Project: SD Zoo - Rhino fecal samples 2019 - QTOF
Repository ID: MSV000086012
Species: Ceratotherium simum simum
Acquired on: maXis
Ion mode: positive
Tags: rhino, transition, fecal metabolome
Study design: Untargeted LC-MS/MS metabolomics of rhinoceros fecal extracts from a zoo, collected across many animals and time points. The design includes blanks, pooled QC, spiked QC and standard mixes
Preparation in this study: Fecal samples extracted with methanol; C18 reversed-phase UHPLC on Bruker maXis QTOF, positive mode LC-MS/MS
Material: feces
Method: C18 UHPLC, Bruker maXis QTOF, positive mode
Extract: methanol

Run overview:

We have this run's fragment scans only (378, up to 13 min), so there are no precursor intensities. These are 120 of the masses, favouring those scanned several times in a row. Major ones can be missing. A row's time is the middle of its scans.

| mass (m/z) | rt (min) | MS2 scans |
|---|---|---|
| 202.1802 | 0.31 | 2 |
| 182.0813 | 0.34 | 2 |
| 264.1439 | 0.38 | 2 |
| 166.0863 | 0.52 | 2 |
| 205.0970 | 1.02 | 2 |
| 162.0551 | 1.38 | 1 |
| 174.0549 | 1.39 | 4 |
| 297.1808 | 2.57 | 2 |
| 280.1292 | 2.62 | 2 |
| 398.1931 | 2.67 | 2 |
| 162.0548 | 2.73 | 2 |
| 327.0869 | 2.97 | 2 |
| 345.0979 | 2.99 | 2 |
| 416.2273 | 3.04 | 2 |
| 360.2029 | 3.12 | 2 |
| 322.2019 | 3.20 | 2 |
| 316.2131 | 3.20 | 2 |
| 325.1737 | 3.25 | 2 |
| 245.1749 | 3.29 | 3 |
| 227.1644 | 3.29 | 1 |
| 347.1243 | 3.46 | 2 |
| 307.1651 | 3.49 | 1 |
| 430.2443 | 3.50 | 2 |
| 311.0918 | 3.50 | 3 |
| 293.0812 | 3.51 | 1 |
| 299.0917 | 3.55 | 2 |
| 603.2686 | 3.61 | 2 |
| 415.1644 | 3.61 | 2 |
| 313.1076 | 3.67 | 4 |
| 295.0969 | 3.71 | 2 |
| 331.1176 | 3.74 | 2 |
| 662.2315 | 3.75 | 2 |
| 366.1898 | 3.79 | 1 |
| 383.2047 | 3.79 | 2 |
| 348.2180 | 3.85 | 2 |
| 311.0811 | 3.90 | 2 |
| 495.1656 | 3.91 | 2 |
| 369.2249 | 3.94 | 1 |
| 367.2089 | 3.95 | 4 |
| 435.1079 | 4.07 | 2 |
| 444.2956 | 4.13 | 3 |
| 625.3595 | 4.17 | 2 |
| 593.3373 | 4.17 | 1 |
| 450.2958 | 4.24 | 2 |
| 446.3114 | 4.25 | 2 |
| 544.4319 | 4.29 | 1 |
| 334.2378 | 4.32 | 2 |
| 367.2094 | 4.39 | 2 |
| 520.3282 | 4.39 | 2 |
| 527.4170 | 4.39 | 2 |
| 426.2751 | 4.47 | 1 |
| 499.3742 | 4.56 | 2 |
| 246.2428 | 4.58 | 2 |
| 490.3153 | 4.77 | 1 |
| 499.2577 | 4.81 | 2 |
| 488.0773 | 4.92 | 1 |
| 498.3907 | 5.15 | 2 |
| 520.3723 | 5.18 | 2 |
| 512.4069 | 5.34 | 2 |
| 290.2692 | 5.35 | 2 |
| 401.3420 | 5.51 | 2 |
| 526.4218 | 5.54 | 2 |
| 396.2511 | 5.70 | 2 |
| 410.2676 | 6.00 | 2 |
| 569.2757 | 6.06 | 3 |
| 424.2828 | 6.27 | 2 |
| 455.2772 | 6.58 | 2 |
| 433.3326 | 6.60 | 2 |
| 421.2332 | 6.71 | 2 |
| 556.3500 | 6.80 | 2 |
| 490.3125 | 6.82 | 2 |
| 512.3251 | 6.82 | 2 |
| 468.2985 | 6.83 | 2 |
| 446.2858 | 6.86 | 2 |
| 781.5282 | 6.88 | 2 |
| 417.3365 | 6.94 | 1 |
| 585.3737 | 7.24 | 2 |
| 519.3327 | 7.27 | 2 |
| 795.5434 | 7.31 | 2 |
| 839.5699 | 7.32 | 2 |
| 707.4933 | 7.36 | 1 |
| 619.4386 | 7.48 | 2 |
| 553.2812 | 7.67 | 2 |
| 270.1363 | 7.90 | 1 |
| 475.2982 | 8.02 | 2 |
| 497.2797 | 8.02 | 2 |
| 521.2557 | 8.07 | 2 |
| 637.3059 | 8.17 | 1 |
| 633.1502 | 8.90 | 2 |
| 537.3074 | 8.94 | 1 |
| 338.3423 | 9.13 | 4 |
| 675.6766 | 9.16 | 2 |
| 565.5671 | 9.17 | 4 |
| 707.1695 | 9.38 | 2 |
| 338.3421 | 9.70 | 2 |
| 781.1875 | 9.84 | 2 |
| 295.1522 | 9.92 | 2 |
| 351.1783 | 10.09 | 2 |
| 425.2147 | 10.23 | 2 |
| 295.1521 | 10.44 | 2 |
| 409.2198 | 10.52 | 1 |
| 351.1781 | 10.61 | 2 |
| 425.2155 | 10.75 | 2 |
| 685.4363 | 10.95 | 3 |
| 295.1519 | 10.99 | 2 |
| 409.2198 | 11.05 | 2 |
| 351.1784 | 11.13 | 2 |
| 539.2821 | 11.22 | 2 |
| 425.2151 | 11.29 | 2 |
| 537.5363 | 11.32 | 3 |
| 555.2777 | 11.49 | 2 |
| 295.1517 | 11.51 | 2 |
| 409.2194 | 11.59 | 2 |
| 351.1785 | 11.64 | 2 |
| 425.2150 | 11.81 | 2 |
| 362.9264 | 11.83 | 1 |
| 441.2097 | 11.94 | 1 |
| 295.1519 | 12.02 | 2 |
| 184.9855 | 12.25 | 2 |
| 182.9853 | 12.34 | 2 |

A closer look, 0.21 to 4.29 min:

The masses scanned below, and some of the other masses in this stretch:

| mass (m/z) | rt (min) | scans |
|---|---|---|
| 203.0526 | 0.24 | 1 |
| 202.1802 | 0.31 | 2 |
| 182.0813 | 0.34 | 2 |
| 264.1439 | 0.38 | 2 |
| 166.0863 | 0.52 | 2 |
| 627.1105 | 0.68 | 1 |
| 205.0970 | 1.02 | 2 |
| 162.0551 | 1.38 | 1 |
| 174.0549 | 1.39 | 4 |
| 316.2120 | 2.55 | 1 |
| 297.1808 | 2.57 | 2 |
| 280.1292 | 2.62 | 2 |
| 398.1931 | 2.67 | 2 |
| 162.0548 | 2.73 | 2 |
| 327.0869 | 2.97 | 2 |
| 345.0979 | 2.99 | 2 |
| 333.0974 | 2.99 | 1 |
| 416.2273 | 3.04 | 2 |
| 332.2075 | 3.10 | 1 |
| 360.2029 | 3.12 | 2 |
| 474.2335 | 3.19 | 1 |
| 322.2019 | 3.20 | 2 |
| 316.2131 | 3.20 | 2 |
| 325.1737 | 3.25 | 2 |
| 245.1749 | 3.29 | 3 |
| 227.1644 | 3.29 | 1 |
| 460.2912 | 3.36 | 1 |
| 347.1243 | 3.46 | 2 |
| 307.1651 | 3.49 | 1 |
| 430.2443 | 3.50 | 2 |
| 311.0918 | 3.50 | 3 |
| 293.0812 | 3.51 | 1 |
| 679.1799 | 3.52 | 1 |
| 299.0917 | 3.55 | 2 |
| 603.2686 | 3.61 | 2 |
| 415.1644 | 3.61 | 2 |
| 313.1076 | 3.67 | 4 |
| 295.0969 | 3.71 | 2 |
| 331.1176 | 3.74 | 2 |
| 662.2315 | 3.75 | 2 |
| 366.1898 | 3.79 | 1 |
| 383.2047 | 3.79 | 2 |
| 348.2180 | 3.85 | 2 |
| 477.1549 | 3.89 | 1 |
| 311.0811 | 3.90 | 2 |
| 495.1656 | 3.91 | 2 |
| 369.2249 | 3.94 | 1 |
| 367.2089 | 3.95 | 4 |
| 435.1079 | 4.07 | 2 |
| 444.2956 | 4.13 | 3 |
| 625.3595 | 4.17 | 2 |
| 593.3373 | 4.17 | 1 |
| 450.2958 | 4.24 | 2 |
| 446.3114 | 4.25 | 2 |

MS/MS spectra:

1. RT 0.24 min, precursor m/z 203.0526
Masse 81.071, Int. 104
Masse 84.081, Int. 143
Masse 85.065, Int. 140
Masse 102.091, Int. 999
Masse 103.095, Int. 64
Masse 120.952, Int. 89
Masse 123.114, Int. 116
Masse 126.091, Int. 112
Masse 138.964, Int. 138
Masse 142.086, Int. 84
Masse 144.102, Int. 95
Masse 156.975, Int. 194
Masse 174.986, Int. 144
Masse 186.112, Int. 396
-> Likely inorganic or metal-containing ion. This scan alone may not settle the call.

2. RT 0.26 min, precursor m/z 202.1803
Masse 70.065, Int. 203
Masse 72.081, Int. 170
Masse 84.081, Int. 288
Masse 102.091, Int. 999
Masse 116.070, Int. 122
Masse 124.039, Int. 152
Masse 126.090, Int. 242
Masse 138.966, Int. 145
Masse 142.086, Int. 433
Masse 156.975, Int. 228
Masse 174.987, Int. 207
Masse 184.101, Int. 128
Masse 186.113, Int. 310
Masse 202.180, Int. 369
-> C11H24NO2+; most likely C11H23NO2 as [M+H]+. No structure assigned.

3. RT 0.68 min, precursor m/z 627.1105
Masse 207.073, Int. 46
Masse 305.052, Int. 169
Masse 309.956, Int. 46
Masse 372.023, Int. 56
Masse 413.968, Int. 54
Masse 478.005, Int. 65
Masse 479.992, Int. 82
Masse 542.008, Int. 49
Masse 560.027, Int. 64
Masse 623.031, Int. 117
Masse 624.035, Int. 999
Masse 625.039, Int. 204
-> Best ion formula, uncertain: C20H29N4O15P2+. This scan alone may not settle the call. Some main peaks are unassigned, so the spectrum may be mixed.

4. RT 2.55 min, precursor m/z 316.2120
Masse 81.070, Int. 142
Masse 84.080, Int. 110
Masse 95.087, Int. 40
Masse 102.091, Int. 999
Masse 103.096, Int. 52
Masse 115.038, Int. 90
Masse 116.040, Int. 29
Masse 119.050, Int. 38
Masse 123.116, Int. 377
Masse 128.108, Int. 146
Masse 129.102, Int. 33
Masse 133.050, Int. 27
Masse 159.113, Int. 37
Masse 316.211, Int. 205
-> C16H30NO5+; most likely C16H29NO5 as [M+H]+. No structure assigned. Class: Fatty Acyls.
Fragment ions: 81.070 = C6H9+ | 84.080 = C5H10N+ | 102.091 = C5H12NO+ | 115.038 = C5H7O3+ | 123.116 = C9H15+ | 128.108 = C7H14NO+ | 316.211 = precursor
Possible structures for C16H29NO5 [M+H]+ (probability): 0.11 COC(=O)CCC(=O)OCCN1C(C)(C)CC(O)CC1(C)C | 0.03 CC1(C)CC(OC(=O)CCCC(=O)O)CC(C)(C)N1CCO (in silico) | 0.03 COC(=O)CCC(=O)OC1CC(C)(C)N(CCO)C(C)(C)C1 (in silico) | 0.83 other

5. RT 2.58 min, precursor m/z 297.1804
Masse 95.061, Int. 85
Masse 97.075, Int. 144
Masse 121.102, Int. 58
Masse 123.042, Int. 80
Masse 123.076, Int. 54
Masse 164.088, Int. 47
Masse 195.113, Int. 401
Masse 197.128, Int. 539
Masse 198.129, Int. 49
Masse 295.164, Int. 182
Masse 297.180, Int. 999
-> Best ion formula, uncertain: C15H25N2O4+.
Fragment ions: 95.061 = C5H7N2+ | 97.075 = C5H9N2+ | 121.102 = C9H13+ | 123.076 = C3H11N2O3+ | 195.113 = C10H15N2O2+ | 197.128 = C10H17N2O2+ | 297.180 = precursor

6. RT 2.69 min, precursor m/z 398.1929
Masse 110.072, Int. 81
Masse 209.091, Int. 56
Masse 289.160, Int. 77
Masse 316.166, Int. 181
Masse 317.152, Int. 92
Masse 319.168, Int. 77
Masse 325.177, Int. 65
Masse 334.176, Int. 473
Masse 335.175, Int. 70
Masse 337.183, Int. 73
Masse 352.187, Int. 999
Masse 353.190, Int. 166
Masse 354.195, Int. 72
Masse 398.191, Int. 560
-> Best ion formula, uncertain: C18H28N3O7+.
Fragment ions: 110.072 = C5H8N3+ | 209.091 = C10H13N2O3+ | 316.166 = C17H22N3O3+ | 317.152 = C17H21N2O4+ | 319.168 = C17H23N2O4+ loss of CH5NO3 | 325.177 = C16H25N2O5+ loss of C2H3NO2 | 334.176 = C17H24N3O4+ loss of CH2O2 + H2O | 352.187 = C17H26N3O5+ loss of CH2O2 | 398.191 = precursor

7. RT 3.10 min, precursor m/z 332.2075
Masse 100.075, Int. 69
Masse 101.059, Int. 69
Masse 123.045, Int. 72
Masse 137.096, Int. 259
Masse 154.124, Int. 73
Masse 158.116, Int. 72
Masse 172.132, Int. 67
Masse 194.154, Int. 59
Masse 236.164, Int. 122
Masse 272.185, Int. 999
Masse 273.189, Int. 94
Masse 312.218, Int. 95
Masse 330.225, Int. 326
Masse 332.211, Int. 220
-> C16H30NO6+; most likely C16H29NO6 as [M+H]+. No structure assigned. This scan alone may not settle the call.
Fragment ions: 100.075 = C5H10NO+ | 101.059 = C5H9O2+ | 123.045 = C7H7O2+ | 137.096 = C9H13O+ | 154.124 = C9H16NO+ | 172.132 = C9H18NO2+ | 194.154 = C12H20NO+ | 236.164 = C14H22NO2+ | 272.185 = C14H26NO4+ loss of C2H4O2 | 332.211 = precursor

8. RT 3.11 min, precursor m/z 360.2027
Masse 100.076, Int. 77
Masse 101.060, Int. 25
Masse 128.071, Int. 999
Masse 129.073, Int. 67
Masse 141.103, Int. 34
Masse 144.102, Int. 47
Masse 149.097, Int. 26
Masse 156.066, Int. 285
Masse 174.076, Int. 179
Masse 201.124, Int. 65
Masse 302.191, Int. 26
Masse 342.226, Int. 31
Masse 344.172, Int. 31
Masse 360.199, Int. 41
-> C17H30NO7+; most likely C17H29NO7 as [M+H]+. No structure assigned.
Fragment ions: 100.076 = C5H10NO+ | 128.071 = C6H10NO2+ | 144.102 = C7H14NO2+ | 156.066 = C7H10NO3+ | 174.076 = C7H12NO4+ | 360.199 = precursor

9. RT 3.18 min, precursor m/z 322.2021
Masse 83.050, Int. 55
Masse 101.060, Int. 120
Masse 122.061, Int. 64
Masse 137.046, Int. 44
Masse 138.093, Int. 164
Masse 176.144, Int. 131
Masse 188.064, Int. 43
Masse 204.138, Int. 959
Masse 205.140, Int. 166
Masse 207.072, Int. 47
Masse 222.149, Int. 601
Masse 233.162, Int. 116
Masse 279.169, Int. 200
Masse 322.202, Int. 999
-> Best ion formula, uncertain: C18H28NO4+.
Fragment ions: 83.050 = C5H7O+ | 101.060 = C5H9O2+ | 122.061 = C7H8NO+ | 176.144 = C12H18N+ | 204.138 = C13H18NO+ | 222.149 = C13H20NO2+ | 322.202 = precursor
Possible structures for C18H27NO4 [M+H]+ (probability): 0.12 CCCCCCC1=CC(=NOC(=O)CCCOC)C(C)=CC1=O | 0.88 other

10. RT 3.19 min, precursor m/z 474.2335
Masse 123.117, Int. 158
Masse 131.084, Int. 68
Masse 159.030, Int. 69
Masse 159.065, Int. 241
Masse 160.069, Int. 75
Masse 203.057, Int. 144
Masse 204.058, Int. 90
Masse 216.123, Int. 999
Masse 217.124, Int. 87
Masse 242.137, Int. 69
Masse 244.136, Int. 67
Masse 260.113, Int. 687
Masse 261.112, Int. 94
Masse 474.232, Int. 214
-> Small ions: 123.117 C9H15+. Formula: undetermined. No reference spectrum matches.

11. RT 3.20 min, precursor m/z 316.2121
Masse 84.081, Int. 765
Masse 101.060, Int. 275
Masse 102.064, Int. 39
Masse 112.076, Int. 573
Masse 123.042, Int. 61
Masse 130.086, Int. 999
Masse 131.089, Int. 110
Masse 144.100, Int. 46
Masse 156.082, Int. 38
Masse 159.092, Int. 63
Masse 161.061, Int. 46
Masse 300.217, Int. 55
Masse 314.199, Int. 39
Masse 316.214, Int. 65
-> Best ion formula, uncertain: C16H30NO5+.
Fragment ions: 84.081 = C5H10N+ | 101.060 = C5H9O2+ | 112.076 = C6H10NO+ | 130.086 = C6H12NO2+ | 161.061 = C10H9O2+ | 316.214 = precursor

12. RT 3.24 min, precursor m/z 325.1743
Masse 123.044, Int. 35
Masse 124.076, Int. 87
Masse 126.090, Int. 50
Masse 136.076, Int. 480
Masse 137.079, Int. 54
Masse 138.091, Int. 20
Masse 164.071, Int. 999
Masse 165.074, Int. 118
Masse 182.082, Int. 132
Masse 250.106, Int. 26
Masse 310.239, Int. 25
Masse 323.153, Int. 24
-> Best ion formula, uncertain: C16H25N2O5+. This scan alone may not settle the call.
Fragment ions: 124.076 = C7H10NO+ | 126.090 = C7H12NO+ | 136.076 = C8H10NO+ | 164.071 = C9H10NO2+ | 182.082 = C9H12NO3+

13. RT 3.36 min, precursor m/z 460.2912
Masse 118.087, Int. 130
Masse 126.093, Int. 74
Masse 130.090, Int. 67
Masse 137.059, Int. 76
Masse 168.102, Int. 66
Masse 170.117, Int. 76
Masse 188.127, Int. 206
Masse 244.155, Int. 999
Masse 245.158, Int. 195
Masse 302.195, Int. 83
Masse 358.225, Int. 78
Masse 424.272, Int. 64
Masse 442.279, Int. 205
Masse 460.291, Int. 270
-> Ion C23H42NO8+; neutral C23H41NO8, RDBE 4; structure open.
Fragment ions: 118.087 = C5H12NO2+ | 137.059 = C8H9O2+ | 168.102 = C9H14NO2+ | 170.117 = C9H16NO2+ | 188.127 = C9H18NO3+ | 244.155 = C12H22NO4+ | 302.195 = C15H28NO5+ | 358.225 = C18H32NO6+ | 424.272 = C23H38NO6+ loss of 2 H2O | 442.279 = C23H40NO7+ loss of H2O | 460.291 = precursor

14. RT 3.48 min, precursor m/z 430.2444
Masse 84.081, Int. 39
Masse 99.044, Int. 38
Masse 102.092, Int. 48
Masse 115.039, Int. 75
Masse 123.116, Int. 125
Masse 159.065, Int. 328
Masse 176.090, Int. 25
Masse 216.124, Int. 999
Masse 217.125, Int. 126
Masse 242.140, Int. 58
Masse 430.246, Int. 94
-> [M+H]+ of C21H35NO8, probably COC(=O)CCC(=O)OCCN1C(C)(C)CC(OC(=O)CCC(=O)OC)CC1(C)C.
Fragment ions: 102.092 = C5H12NO+ | 115.039 = C5H7O3+ | 123.116 = C9H15+ | 159.065 = C7H11O4+ | 216.124 = C10H18NO4+ | 242.140 = C12H20NO4+ | 430.246 = precursor
Possible structures for C21H35NO8 [M+H]+ (probability): 0.78 COC(=O)CCC(=O)OCCN1C(C)(C)CC(OC(=O)CCC(=O)OC)CC1(C)C | 0.22 other

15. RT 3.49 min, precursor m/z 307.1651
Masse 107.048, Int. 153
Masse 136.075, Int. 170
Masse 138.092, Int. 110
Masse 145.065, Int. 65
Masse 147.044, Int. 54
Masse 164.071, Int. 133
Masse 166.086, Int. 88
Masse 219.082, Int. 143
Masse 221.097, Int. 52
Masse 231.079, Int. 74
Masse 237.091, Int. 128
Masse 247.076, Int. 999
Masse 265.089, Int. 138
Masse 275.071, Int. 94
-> Best ion formula, uncertain: C16H23N2O4+. This scan alone may not settle the call. Some main peaks are unassigned, so the spectrum may be mixed.

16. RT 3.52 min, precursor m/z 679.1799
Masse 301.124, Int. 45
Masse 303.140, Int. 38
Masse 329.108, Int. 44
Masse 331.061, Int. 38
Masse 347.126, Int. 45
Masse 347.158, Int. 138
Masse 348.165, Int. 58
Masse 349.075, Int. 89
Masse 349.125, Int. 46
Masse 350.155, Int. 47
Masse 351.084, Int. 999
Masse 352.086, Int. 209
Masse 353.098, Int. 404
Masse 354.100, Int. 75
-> Best ion formula, uncertain: C36H32NaO12+.

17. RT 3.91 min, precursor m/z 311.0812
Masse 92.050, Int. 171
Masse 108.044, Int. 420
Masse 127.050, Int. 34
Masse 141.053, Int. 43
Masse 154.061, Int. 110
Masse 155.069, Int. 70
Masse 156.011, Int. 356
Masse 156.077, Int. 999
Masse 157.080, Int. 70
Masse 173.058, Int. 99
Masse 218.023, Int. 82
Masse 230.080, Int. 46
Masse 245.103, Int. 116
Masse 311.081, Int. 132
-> [M+H]+ of C12H14N4O4S, probably Sulfadimethoxine, COc1cc(NS(=O)(=O)c2ccc(N)cc2)nc(OC)n1.
Fragment ions: 92.050 = C6H6N+ | 108.044 = C6H6NO+ | 154.061 = C6H8N3O2+ | 156.011 = C6H6NO2S+ | 156.077 = C6H10N3O2+ | 218.023 = C6H8N3O4S+ loss of C6H7N | 245.103 = C12H13N4O2+ loss of H2O2S | 311.081 = precursor
Possible structures for C12H14N4O4S [M+H]+ (probability): 0.79 Sulfadimethoxine, COc1cc(NS(=O)(=O)c2ccc(N)cc2)nc(OC)n1 | 0.09 sulphamoprine, COc1cc(OC)nc(NS(=O)(=O)c2ccc(N)cc2)n1 | 0.05 Sulfadoxine, COc1ncnc(NS(=O)(=O)c2ccc(N)cc2)c1OC | 0.07 other

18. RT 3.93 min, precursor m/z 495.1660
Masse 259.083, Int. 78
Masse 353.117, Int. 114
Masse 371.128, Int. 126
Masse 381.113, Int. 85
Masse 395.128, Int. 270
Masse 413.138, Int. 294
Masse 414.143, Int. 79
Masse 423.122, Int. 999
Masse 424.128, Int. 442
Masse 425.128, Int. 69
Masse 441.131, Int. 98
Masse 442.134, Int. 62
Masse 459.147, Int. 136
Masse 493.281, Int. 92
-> Best ion formula, uncertain: C27H27O9+.
Fragment ions: 259.083 = C11H15O7+ | 353.117 = C24H17O3+ | 371.128 = C24H19O4+ | 381.113 = C25H17O4+ | 395.128 = C26H19O4+ | 413.138 = C26H21O5+ | 423.122 = C27H19O5+ | 441.131 = C27H21O6+ loss of 3 H2O | 459.147 = C27H23O7+ loss of 2 H2O

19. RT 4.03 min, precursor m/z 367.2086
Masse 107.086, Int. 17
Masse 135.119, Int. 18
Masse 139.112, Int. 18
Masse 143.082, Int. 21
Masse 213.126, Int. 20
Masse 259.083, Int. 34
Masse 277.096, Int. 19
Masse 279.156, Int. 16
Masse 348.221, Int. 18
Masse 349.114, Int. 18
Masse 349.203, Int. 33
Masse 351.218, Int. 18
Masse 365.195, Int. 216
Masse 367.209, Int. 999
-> Best ion formula, uncertain: C18H32NaO6+. This scan alone may not settle the call.

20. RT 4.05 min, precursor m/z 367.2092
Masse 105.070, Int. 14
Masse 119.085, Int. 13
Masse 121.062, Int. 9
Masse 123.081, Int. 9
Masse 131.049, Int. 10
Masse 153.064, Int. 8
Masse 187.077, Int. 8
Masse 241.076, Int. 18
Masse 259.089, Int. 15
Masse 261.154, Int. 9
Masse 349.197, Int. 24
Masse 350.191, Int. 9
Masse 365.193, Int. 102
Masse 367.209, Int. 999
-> Best ion formula, uncertain: C18H32NaO6+. This scan alone may not settle the call.

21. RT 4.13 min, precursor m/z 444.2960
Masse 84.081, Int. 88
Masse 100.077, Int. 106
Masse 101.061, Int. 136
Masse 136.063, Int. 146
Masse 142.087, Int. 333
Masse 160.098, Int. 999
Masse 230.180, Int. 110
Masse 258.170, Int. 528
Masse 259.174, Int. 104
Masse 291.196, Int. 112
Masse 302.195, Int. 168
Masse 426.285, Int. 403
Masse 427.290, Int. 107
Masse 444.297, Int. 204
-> Composition C23H42NO7+; not identified further. This scan alone may not settle the call.
Fragment ions: 84.081 = C5H10N+ | 100.077 = C5H10NO+ | 101.061 = C5H9O2+ | 142.087 = C7H12NO2+ | 160.098 = C7H14NO3+ | 258.170 = C13H24NO4+ | 302.195 = C15H28NO5+ | 426.285 = C23H40NO6+ loss of H2O

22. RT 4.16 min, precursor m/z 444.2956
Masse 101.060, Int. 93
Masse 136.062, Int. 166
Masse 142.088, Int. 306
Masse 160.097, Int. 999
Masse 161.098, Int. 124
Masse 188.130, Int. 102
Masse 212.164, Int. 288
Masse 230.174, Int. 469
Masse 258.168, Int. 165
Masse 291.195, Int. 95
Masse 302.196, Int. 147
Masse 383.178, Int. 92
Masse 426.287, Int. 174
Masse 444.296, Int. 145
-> Best ion formula, uncertain: C23H42NO7+.
Fragment ions: 101.060 = C5H9O2+ | 160.097 = C7H14NO3+ | 212.164 = C12H22NO2+ | 230.174 = C12H24NO3+ | 302.196 = C15H28NO5+ | 426.287 = C23H40NO6+ loss of H2O | 444.296 = precursor

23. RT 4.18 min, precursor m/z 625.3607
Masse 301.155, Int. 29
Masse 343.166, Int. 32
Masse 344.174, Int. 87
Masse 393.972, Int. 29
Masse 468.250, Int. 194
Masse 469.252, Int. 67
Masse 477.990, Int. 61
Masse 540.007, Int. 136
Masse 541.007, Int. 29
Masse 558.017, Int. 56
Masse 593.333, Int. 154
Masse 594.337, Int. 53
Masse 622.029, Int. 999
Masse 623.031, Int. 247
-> Composition C34H49N4O7+; not identified further. This scan alone may not settle the call. Some main peaks are unassigned, so the spectrum may be mixed.

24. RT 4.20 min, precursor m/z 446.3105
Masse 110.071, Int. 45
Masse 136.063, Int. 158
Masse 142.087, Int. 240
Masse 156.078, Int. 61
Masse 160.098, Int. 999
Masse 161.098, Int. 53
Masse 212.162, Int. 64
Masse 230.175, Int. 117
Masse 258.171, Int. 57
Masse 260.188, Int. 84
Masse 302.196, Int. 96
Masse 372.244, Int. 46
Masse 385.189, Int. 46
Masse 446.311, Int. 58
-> Best ion formula, uncertain: C23H44NO7+. This ion alone may not settle the call.
Fragment ions: 142.087 = C7H12NO2+ | 160.098 = C7H14NO3+ | 230.175 = C12H24NO3+ | 258.171 = C13H24NO4+ | 260.188 = C13H26NO4+ | 302.196 = C15H28NO5+ | 446.311 = precursor

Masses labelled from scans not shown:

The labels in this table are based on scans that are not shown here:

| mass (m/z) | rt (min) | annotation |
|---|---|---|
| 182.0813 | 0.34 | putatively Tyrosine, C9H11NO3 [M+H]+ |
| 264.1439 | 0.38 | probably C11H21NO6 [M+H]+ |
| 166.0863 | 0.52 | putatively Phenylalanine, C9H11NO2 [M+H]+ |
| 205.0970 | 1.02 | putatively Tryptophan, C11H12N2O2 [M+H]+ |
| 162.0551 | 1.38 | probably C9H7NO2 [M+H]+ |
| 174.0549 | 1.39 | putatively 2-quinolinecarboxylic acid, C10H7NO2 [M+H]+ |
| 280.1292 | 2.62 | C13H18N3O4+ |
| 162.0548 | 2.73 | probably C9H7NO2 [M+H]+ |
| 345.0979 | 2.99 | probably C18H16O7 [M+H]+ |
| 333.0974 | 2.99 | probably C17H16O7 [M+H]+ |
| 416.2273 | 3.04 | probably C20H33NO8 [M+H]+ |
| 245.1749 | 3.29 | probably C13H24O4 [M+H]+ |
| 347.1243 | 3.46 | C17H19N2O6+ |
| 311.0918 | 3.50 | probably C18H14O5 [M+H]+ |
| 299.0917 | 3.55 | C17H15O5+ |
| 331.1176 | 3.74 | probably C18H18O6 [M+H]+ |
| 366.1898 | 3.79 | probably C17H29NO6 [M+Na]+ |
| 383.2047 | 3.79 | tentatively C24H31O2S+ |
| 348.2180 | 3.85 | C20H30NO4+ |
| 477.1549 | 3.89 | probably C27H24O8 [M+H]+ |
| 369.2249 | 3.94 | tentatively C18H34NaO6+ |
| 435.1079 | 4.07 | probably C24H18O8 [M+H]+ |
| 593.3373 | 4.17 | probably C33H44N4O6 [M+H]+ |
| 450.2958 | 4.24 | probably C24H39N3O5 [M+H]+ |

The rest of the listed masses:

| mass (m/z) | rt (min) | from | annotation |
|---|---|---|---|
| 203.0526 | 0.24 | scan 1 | probably an inorganic or metal-containing ion |
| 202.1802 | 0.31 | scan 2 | probably C11H23NO2 [M+H]+ |
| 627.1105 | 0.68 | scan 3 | tentatively C20H29N4O15P2+ (the spectrum may be mixed) |
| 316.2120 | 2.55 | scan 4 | probably C16H29NO5 [M+H]+ |
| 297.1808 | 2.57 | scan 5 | tentatively C15H25N2O4+ |
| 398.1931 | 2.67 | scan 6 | tentatively C18H28N3O7+ |
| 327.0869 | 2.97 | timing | probably [M+H-H2O]+ of the molecule that gives 345.0979 (C18H16O7) |
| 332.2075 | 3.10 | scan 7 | probably C16H29NO6 [M+H]+ |
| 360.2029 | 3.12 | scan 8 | probably C17H29NO7 [M+H]+ |
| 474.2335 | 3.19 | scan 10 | unassigned |
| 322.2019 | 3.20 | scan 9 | tentatively C18H28NO4+ |
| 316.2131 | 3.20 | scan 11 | tentatively C16H30NO5+ |
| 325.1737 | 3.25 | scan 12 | tentatively C16H25N2O5+ |
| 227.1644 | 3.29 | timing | probably [M+H-H2O]+ of the molecule that gives 245.1749 (C13H24O4) |
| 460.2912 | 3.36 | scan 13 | C23H42NO8+ |
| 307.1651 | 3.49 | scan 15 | tentatively C16H23N2O4+ (the spectrum may be mixed) |
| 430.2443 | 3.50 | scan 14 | likely COC(=O)CCC(=O)OCCN1C(C)(C)CC(OC(=O)CCC(=O)OC)CC1(C)C, C21H35NO8 [M+H]+, usually a lab contaminant |
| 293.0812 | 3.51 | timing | probably [M+H-H2O]+ of the molecule that gives 311.0918 (C18H14O5) |
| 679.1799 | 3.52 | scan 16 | tentatively C36H32NaO12+ |
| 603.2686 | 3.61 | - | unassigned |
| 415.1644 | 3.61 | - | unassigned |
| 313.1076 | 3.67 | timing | probably [M+H-H2O]+ of the molecule that gives 331.1176 (C18H18O6) |
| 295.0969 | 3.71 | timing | probably [M+H-2H2O]+ of the molecule that gives 331.1176 (C18H18O6) |
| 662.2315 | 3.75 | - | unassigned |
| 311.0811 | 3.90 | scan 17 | likely Sulfadimethoxine, C12H14N4O4S [M+H]+, often an added standard |
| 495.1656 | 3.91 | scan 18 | tentatively C27H27O9+ |
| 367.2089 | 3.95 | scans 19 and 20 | tentatively C18H32NaO6+ |
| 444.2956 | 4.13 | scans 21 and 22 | probably C23H42NO7+ |
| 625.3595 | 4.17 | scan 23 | probably C34H49N4O7+ (the spectrum may be mixed) |
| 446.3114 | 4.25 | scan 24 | tentatively C23H44NO7+ |

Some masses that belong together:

- At 2.99 min, 2 masses probably come from one molecule, C18H16O7: 345.0979 [M+H]+ and 327.0869 [M+H-H2O]+.
- At 3.29 min, 2 masses probably come from one molecule, C13H24O4: 245.1749 [M+H]+ and 227.1644 [M+H-H2O]+.
- At 3.50 min, 2 masses probably come from one molecule, C18H14O5: 311.0918 [M+H]+ and 293.0812 [M+H-H2O]+.
- At 3.74 min, 3 masses probably come from one molecule, C18H18O6: 331.1176 [M+H]+, 313.1076 [M+H-H2O]+ and 295.0969 [M+H-2H2O]+.